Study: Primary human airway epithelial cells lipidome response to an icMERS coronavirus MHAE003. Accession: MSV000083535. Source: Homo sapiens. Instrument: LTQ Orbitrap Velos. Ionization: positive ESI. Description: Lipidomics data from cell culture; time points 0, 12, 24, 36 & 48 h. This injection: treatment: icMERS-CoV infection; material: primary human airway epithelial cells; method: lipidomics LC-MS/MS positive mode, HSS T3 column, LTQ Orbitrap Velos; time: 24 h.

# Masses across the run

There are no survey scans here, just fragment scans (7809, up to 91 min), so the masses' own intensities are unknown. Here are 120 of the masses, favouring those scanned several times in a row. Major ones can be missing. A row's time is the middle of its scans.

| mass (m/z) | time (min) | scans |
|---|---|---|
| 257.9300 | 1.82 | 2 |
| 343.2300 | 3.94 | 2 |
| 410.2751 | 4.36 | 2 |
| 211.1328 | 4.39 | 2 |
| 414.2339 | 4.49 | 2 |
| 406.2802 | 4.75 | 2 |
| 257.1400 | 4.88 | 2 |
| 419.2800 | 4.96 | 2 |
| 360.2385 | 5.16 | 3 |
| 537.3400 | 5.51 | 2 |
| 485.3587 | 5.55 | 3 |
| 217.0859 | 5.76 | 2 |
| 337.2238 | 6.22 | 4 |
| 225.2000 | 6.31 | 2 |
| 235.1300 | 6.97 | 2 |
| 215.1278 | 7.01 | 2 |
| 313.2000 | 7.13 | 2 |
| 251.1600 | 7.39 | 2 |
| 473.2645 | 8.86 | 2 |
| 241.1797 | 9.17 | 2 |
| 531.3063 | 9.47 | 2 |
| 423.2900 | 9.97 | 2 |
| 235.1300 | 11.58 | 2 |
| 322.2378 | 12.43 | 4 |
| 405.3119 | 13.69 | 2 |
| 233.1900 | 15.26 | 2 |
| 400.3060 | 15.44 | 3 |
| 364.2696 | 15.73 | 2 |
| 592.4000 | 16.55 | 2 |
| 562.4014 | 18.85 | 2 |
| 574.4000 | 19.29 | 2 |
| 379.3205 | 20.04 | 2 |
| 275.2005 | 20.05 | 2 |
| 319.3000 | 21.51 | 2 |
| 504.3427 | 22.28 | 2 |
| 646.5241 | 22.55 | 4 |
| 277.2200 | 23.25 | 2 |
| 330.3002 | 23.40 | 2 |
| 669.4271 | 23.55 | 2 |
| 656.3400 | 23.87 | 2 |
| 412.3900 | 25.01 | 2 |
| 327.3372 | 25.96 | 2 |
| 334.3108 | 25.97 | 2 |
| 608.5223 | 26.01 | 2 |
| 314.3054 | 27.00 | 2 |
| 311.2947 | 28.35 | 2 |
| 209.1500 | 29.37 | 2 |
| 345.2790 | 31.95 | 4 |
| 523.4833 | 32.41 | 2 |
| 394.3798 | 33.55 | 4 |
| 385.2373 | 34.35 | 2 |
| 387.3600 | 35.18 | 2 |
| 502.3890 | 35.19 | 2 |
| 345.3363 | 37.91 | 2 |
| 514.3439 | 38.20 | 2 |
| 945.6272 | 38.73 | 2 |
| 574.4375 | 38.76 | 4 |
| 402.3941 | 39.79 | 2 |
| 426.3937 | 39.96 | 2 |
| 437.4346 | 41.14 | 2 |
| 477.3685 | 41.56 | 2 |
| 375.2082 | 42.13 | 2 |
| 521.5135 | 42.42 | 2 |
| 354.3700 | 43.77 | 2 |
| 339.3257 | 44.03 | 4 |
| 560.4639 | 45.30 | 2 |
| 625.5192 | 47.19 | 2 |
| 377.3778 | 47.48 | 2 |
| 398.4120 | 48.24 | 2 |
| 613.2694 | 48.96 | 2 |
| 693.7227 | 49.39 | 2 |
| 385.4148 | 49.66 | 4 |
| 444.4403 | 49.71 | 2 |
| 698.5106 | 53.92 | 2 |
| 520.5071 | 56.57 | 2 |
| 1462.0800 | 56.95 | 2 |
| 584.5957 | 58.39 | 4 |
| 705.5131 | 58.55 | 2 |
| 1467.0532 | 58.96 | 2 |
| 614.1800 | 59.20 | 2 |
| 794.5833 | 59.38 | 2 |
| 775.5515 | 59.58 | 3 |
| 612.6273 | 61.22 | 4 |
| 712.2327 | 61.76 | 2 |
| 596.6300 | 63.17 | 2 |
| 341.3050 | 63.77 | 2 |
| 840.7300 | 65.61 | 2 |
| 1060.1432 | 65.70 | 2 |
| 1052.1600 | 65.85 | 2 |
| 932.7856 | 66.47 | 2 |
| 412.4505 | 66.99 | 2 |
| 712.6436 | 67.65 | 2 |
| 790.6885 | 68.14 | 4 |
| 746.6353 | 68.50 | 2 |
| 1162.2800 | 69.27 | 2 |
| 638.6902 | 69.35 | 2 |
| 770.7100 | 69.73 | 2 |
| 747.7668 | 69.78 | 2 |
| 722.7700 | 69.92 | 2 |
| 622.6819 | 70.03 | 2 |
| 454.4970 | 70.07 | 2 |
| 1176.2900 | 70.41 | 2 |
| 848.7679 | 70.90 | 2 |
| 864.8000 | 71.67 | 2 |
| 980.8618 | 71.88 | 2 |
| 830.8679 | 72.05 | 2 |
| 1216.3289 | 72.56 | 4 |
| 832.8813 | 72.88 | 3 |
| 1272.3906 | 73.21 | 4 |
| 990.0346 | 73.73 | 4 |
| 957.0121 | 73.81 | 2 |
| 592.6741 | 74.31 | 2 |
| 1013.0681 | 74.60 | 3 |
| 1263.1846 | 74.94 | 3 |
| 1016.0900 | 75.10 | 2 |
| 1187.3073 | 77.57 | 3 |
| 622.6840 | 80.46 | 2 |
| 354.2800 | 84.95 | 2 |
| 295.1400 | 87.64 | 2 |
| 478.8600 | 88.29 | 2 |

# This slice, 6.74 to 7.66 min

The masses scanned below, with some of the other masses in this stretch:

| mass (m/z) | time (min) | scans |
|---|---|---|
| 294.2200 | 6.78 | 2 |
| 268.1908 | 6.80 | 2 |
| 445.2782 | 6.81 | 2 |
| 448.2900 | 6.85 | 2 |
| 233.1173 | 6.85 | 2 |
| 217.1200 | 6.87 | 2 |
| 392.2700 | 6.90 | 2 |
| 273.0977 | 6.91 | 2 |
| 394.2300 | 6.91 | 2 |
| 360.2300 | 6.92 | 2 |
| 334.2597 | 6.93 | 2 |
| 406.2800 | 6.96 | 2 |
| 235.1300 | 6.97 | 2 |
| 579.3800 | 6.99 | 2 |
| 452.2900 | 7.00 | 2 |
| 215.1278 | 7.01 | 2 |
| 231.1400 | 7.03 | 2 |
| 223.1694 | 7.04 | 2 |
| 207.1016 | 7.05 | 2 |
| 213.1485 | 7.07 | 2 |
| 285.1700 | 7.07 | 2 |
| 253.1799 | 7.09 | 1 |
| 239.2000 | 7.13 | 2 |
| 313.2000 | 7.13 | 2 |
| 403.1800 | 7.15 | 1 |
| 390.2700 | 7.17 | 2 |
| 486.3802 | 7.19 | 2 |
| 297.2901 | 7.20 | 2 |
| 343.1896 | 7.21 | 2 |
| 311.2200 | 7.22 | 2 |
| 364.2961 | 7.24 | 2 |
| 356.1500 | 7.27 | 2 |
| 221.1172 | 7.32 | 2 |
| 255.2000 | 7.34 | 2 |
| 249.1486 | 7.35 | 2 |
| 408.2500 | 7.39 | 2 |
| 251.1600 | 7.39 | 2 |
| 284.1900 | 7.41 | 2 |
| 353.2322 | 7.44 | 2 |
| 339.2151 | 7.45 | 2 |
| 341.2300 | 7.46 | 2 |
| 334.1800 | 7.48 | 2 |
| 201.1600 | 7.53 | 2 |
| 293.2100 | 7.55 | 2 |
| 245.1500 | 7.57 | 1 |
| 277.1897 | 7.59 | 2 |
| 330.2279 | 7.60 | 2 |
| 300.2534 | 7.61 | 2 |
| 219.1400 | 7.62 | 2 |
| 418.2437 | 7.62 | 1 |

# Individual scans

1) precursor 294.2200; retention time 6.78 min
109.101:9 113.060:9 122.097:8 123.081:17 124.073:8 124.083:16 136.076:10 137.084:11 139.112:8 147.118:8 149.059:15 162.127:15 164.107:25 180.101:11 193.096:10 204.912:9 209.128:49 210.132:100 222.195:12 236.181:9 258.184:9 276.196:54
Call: Fragments with one fitting formula: 162.127 C11H16N+, 147.118 C11H15+, 136.076 C8H10NO+, 122.097 C8H12N+, 113.060 C6H9O2+, 109.101 C8H13+.

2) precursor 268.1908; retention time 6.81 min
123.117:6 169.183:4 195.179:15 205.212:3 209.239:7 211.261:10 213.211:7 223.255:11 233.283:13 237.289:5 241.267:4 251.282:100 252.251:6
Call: Best ion formula, uncertain: C15H26NO3+. Much of the strong signal is not assigned to this ion.

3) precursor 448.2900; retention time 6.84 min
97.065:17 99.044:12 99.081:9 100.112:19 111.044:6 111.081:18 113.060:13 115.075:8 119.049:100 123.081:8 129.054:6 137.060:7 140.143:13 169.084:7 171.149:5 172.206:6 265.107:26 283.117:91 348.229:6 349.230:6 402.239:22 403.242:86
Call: Fragments with one fitting formula: 172.206 C11H26N+, 140.143 C9H18N+, 100.112 C6H14N+.

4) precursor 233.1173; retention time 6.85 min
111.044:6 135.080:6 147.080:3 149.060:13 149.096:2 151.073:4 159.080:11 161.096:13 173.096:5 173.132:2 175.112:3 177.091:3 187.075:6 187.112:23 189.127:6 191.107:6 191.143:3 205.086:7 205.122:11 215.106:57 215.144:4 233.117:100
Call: Ion formula C14H17O3+; adduct and structure open. Confidence 0.99.
Fragment ions:
- 111.044 C6H7O2+
- 135.080 C9H11O+ loss of C5H6O2
- 147.080 C10H11O+ loss of C4H6O2
- 149.060 C9H9O2+ loss of C5H8O
- 159.080 C11H11O+ loss of C3H6O2
- 161.096 C11H13O+ loss of C3H4O2
- 173.096 C12H13O+ loss of C2H4O2
- 175.112 C12H15O+ loss of C2H2O2
- 177.091 C11H13O2+ loss of C3H4O
- 187.075 C12H11O2+ loss of C2H6O
- 187.112 C13H15O+ loss of CH2O2
- 189.127 C13H17O+ loss of CO2
- 191.107 C12H15O2+ loss of C2H2O
- 205.086 C12H13O3+ loss of C2H4
- 205.122 C13H17O2+ loss of CO
- 215.106 C14H15O2+ loss of H2O
- 233.117 precursor

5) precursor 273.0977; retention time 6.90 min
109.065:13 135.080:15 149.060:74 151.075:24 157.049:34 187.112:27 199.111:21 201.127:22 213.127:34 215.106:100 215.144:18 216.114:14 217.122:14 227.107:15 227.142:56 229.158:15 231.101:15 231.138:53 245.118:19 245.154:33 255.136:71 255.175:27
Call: Fragments with one fitting formula: 109.065 C7H9O+.

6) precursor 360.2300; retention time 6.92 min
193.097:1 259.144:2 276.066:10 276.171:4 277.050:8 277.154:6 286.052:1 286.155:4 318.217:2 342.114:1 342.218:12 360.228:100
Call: Best ion formula, uncertain: C20H30N3O3+. Confidence 0.52.
Fragment ions:
- 193.097 C10H13N2O2+
- 259.144 C15H19N2O2+
- 276.171 C15H22N3O2+ loss of C5H8O
- 277.154 C15H21N2O3+ loss of C5H9N
- 286.155 C16H20N3O2+ loss of C4H10O
- 318.217 C18H28N3O2+ loss of C2H2O
- 342.218 C20H28N3O2+ loss of H2O
- 360.228 precursor

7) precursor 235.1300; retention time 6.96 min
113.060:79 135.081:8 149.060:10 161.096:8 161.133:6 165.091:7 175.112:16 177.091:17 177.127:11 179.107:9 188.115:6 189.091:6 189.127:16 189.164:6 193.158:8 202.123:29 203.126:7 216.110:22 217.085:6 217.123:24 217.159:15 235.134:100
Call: Best ion formula, uncertain: C14H19O3+. Confidence 0.84.
Fragment ions:
- 113.060 C6H9O2+
- 135.081 C9H11O+
- 149.060 C9H9O2+ loss of C5H10O
- 161.096 C11H13O+ loss of C3H6O2
- 161.133 C12H17+ loss of C2H2O3
- 165.091 C10H13O2+ loss of C4H6O
- 175.112 C12H15O+ loss of C2H4O2
- 177.091 C11H13O2+ loss of C3H6O
- 177.127 C12H17O+ loss of C2H2O2
- 179.107 C11H15O2+ loss of C3H4O
- 189.091 C12H13O2+ loss of C2H6O
- 189.127 C13H17O+ loss of CH2O2
- 217.123 C14H17O2+ loss of H2O
- 235.134 precursor

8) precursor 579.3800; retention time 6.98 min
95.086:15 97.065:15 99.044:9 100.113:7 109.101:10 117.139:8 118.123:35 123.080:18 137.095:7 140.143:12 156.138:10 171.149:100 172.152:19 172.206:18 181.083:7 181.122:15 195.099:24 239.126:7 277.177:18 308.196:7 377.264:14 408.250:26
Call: Fragments with one fitting formula: 172.206 C11H26N+, 140.143 C9H18N+, 118.123 C6H16NO+, 117.139 C6H17N2+, 109.101 C8H13+, 100.113 C6H14N+, 95.086 C7H11+.

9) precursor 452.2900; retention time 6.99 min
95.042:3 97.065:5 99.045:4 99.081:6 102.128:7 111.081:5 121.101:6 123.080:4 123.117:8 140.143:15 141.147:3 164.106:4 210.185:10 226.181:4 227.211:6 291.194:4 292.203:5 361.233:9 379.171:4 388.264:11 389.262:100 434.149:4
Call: Best ion formula, uncertain: C27H38N3O3+. This scan alone may not settle the call.

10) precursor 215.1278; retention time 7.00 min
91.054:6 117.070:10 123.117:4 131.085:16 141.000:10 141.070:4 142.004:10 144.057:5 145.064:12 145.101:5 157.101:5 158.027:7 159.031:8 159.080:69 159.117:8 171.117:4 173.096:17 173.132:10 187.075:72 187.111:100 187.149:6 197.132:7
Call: Unassigned.

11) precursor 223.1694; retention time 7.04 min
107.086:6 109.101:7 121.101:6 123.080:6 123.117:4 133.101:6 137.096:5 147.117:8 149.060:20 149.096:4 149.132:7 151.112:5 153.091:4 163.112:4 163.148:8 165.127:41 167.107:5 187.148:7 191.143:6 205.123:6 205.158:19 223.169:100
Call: C14H23O2+; most likely C14H22O2 as [M+H]+. No structure assigned. Confidence 0.96.
Fragment ions:
- 107.086 C8H11+
- 109.101 C8H13+
- 121.101 C9H13+
- 123.080 C8H11O+
- 123.117 C9H15+
- 133.101 C10H13+ loss of C4H10O2
- 137.096 C9H13O+ loss of C5H10O
- 147.117 C11H15+ loss of C3H8O2
- 149.096 C10H13O+ loss of C4H10O
- 149.132 C11H17+ loss of C3H6O2
- 151.112 C10H15O+ loss of C4H8O
- 153.091 C9H13O2+ loss of C5H10
- 163.112 C11H15O+ loss of C3H8O
- 163.148 C12H19+ loss of C2H4O2
- 165.127 C11H17O+ loss of C3H6O
- 167.107 C10H15O2+ loss of C4H8
- 187.148 C14H19+ loss of 2 H2O
- 191.143 C13H19O+ loss of CH4O
- 205.158 C14H21O+ loss of H2O
- 223.169 precursor

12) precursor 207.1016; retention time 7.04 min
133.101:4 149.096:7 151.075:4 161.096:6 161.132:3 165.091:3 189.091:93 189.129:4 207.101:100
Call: Ion formula C12H15O3+; adduct and structure open. Confidence 1.00.
Fragment ions:
- 149.096 C10H13O+ loss of C2H2O2
- 151.075 C9H11O2+ loss of C3H4O
- 161.096 C11H13O+ loss of CH2O2
- 189.091 C12H13O2+ loss of H2O
- 207.101 precursor

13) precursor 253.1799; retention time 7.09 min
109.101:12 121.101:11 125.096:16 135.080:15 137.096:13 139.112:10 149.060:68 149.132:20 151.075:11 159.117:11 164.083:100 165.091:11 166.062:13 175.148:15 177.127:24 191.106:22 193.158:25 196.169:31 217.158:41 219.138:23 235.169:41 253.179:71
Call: C15H25O3+; most likely C15H24O3 as [M+H]+. No structure assigned. Confidence 0.95.
Fragment ions:
- 109.101 C8H13+
- 121.101 C9H13+
- 125.096 C8H13O+
- 135.080 C9H11O+
- 137.096 C9H13O+
- 139.112 C9H15O+
- 149.132 C11H17+
- 151.075 C9H11O2+
- 159.117 C12H15+
- 164.083 C10H12O2+•
- 165.091 C10H13O2+ loss of C5H12O
- 175.148 C13H19+ loss of C2H6O3
- 177.127 C12H17O+ loss of C3H8O2
- 191.106 C12H15O2+
- 193.158 C13H21O+ loss of C2H4O2
- 217.158 C15H21O+ loss of 2 H2O
- 219.138 C14H19O2+
- 235.169 C15H23O2+ loss of H2O
- 253.179 precursor

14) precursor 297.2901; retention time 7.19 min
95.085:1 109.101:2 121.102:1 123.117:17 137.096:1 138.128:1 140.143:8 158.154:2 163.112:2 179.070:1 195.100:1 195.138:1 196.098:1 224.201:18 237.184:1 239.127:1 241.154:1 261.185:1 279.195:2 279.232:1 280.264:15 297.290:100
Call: C18H37N2O+; most likely C18H36N2O as [M+H]+. No structure assigned. Confidence 0.91.
Fragment ions:
- 95.085 C7H11+
- 109.101 C8H13+
- 123.117 C9H15+
- 140.143 C9H18N+
- 158.154 C9H20NO+
- 163.112 C11H15O+
- 224.201 C14H26NO+ loss of C4H11N
- 280.264 C18H34NO+ loss of NH3
- 297.290 precursor
Candidates for C18H36N2O [M+H]+, with the chance of each:
- N-(2,2,6,6-tetramethylpiperidin-4-yl)nonanamide, CCCCCCCCC(=O)NC1CC(C)(C)NC(C)(C)C1, p=0.13
- none of these, p=0.87

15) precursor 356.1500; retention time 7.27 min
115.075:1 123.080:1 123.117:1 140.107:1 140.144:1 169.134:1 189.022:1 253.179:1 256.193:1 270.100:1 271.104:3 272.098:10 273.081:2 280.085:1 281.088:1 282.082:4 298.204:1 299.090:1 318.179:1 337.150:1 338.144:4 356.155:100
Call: Fragments with one fitting formula: 140.144 C9H18N+, 123.117 C9H15+.

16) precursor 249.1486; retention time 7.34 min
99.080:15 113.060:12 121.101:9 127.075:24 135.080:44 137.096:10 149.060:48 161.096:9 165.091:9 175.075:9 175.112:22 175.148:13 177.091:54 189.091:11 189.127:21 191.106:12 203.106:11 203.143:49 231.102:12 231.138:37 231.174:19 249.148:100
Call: C15H21O3+; most likely C15H20O3 as [M+H]+. No structure assigned. Confidence 0.71.
Fragment ions:
- 99.080 C6H11O+
- 113.060 C6H9O2+
- 121.101 C9H13+
- 127.075 C7H11O2+
- 135.080 C9H11O+
- 137.096 C9H13O+
- 149.060 C9H9O2+
- 161.096 C11H13O+ loss of C4H8O2
- 165.091 C10H13O2+ loss of C5H8O
- 175.075 C11H11O2+ loss of C4H10O
- 175.112 C12H15O+ loss of C3H6O2
- 175.148 C13H19+ loss of C2H2O3
- 177.091 C11H13O2+ loss of C4H8O
- 189.091 C12H13O2+ loss of C3H8O
- 189.127 C13H17O+ loss of C2H4O2
- 191.106 C12H15O2+ loss of C3H6O
- 203.106 C13H15O2+ loss of C2H6O
- 203.143 C14H19O+ loss of CH2O2
- 231.138 C15H19O2+ loss of H2O
- 249.148 precursor

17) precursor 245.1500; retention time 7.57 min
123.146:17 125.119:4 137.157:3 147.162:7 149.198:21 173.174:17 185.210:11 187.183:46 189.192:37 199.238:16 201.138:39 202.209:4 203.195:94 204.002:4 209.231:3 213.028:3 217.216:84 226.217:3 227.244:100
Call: Best ion formula, uncertain: C14H22NaO2+. This ion alone may not settle the call. Much of the strong signal is not assigned to this ion.

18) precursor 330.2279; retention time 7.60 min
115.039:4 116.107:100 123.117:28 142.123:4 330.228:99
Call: C17H32NO5+; most likely C17H31NO5 as [M+H]+. No structure assigned. Confidence 0.96.
Fragment ions:
- 116.107 C6H14NO+
- 123.117 C9H15+
- 142.123 C8H16NO+
- 330.228 precursor
Candidates for C17H31NO5 [M+H]+, with the chance of each:
- COCCN1C(C)(C)CC(OC(=O)CCCC(=O)O)CC1(C)C (in silico), p=0.09
- COCCN1C(C)(C)CC(OC(=O)CCC(=O)OC)CC1(C)C (in silico), p=0.06
- none of these, p=0.85

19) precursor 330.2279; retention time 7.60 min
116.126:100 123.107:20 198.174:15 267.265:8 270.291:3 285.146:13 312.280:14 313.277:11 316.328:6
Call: Ion formula C17H32NO5+; adduct and structure open. This scan alone may not settle the call. Much of the strong signal is not assigned to this ion.

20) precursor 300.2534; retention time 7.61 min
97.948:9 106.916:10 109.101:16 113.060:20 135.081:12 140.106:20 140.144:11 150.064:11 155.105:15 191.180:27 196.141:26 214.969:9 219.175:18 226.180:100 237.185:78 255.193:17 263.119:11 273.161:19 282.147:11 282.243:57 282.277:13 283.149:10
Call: C17H34NO3+; most likely C17H33NO3 as [M+H]+. No structure assigned. Confidence 0.92.
Fragment ions:
- 109.101 C8H13+
- 113.060 C6H9O2+
- 135.081 C9H11O+
- 140.106 C8H14NO+
- 140.144 C9H18N+
- 191.180 C14H23+
- 219.175 C15H23O+
- 226.180 C13H24NO2+ loss of C4H10O
- 237.185 C15H25O2+
- 282.243 C17H32NO2+ loss of H2O

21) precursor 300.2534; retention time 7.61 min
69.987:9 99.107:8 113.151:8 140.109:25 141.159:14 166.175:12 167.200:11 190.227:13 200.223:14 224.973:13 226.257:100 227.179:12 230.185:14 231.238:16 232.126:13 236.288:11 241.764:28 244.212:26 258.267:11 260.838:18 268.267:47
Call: Ion formula C17H34NO3+; adduct and structure open. This scan alone may not settle the call. Much of the strong signal is not assigned to this ion.

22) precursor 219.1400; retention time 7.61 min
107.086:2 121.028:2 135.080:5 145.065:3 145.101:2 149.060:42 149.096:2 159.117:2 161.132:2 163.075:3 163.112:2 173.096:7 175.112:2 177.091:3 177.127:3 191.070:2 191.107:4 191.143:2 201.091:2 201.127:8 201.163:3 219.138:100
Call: C14H19O2+; most likely C14H18O2 as [M+H]+. No structure assigned. Confidence 0.80.
Fragment ions:
- 107.086 C8H11+
- 121.028 C7H5O2+ loss of C7H14
- 135.080 C9H11O+ loss of C5H8O
- 145.065 C10H9O+ loss of C4H10O
- 145.101 C11H13+ loss of C3H6O2
- 149.060 C9H9O2+ loss of C5H10
- 149.096 C10H13O+ loss of C4H6O
- 159.117 C12H15+ loss of C2H4O2
- 161.132 C12H17+ loss of C2H2O2
- 163.075 C10H11O2+ loss of C4H8
- 163.112 C11H15O+ loss of C3H4O
- 173.096 C12H13O+ loss of C2H6O
- 175.112 C12H15O+ loss of C2H4O
- 177.091 C11H13O2+ loss of C3H6
- 177.127 C12H17O+ loss of C2H2O
- 191.107 C12H15O2+ loss of C2H4
- 191.143 C13H19O+ loss of CO
- 201.127 C14H17O+ loss of H2O
- 219.138 precursor

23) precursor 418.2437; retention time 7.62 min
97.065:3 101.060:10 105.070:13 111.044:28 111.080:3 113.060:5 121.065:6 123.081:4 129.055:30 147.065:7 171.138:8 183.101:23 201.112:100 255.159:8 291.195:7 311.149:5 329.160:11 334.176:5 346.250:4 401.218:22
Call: Ion formula C20H36NO8+; adduct and structure open. Confidence 1.00.
Fragment ions:
- 101.060 C5H9O2+
- 105.070 C8H9+
- 111.044 C6H7O2+
- 113.060 C6H9O2+
- 121.065 C8H9O+
- 129.055 C6H9O3+
- 147.065 C6H11O4+
- 171.138 C10H19O2+
- 183.101 C10H15O3+
- 201.112 C10H17O4+
- 255.159 C14H23O4+
- 291.195 C18H27O3+
- 329.160 C16H25O7+ loss of C4H11NO
- 401.218 C20H33O8+ loss of NH3

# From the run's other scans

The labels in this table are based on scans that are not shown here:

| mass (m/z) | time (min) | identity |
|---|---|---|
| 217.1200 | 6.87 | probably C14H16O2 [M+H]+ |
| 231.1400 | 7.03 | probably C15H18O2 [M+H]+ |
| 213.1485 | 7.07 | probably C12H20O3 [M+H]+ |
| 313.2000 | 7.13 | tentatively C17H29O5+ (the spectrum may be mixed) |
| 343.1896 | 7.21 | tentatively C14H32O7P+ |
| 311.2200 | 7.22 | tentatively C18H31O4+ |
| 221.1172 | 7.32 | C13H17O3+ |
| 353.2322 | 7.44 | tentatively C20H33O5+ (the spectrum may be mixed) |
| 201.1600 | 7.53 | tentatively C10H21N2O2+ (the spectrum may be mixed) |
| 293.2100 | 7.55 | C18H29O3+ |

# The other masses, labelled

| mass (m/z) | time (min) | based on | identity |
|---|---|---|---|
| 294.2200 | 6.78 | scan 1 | not assigned |
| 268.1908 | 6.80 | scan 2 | tentatively C15H26NO3+ (the spectrum may be mixed) |
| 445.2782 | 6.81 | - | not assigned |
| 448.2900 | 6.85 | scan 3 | not assigned |
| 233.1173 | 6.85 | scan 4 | C14H17O3+ |
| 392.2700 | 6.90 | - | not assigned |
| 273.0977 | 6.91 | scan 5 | not assigned |
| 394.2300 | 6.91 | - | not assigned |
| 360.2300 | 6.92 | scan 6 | tentatively C20H30N3O3+ |
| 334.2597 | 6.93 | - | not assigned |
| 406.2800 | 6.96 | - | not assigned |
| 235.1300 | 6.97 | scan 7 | tentatively C14H19O3+ |
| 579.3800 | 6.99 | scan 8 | not assigned |
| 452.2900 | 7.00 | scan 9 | tentatively C27H38N3O3+ |
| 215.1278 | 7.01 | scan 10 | not assigned |
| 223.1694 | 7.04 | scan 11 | probably C14H22O2 [M+H]+ |
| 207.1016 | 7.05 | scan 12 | C12H15O3+ |
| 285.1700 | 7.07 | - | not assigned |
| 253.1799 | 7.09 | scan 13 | probably C15H24O3 [M+H]+ |
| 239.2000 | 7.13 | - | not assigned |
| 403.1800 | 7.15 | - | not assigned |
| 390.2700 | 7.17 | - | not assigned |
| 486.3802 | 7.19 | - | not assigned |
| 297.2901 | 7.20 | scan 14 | probably C18H36N2O [M+H]+ |
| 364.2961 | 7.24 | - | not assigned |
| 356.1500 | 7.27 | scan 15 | not assigned |
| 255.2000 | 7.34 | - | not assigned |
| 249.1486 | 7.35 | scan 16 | probably C15H20O3 [M+H]+ |
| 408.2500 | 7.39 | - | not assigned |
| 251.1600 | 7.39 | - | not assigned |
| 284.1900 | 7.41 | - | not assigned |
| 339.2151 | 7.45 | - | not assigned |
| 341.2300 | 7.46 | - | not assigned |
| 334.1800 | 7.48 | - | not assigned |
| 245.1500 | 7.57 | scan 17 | tentatively C14H22NaO2+ (the spectrum may be mixed) |
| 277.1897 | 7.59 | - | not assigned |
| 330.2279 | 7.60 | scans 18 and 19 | probably C17H31NO5 [M+H]+ |
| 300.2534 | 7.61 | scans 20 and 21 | probably C17H33NO3 [M+H]+ |
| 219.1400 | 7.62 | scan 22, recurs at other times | probably C14H18O2 [M+H]+ (perhaps background, or a peak's tail) |
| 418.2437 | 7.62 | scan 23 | C20H36NO8+ |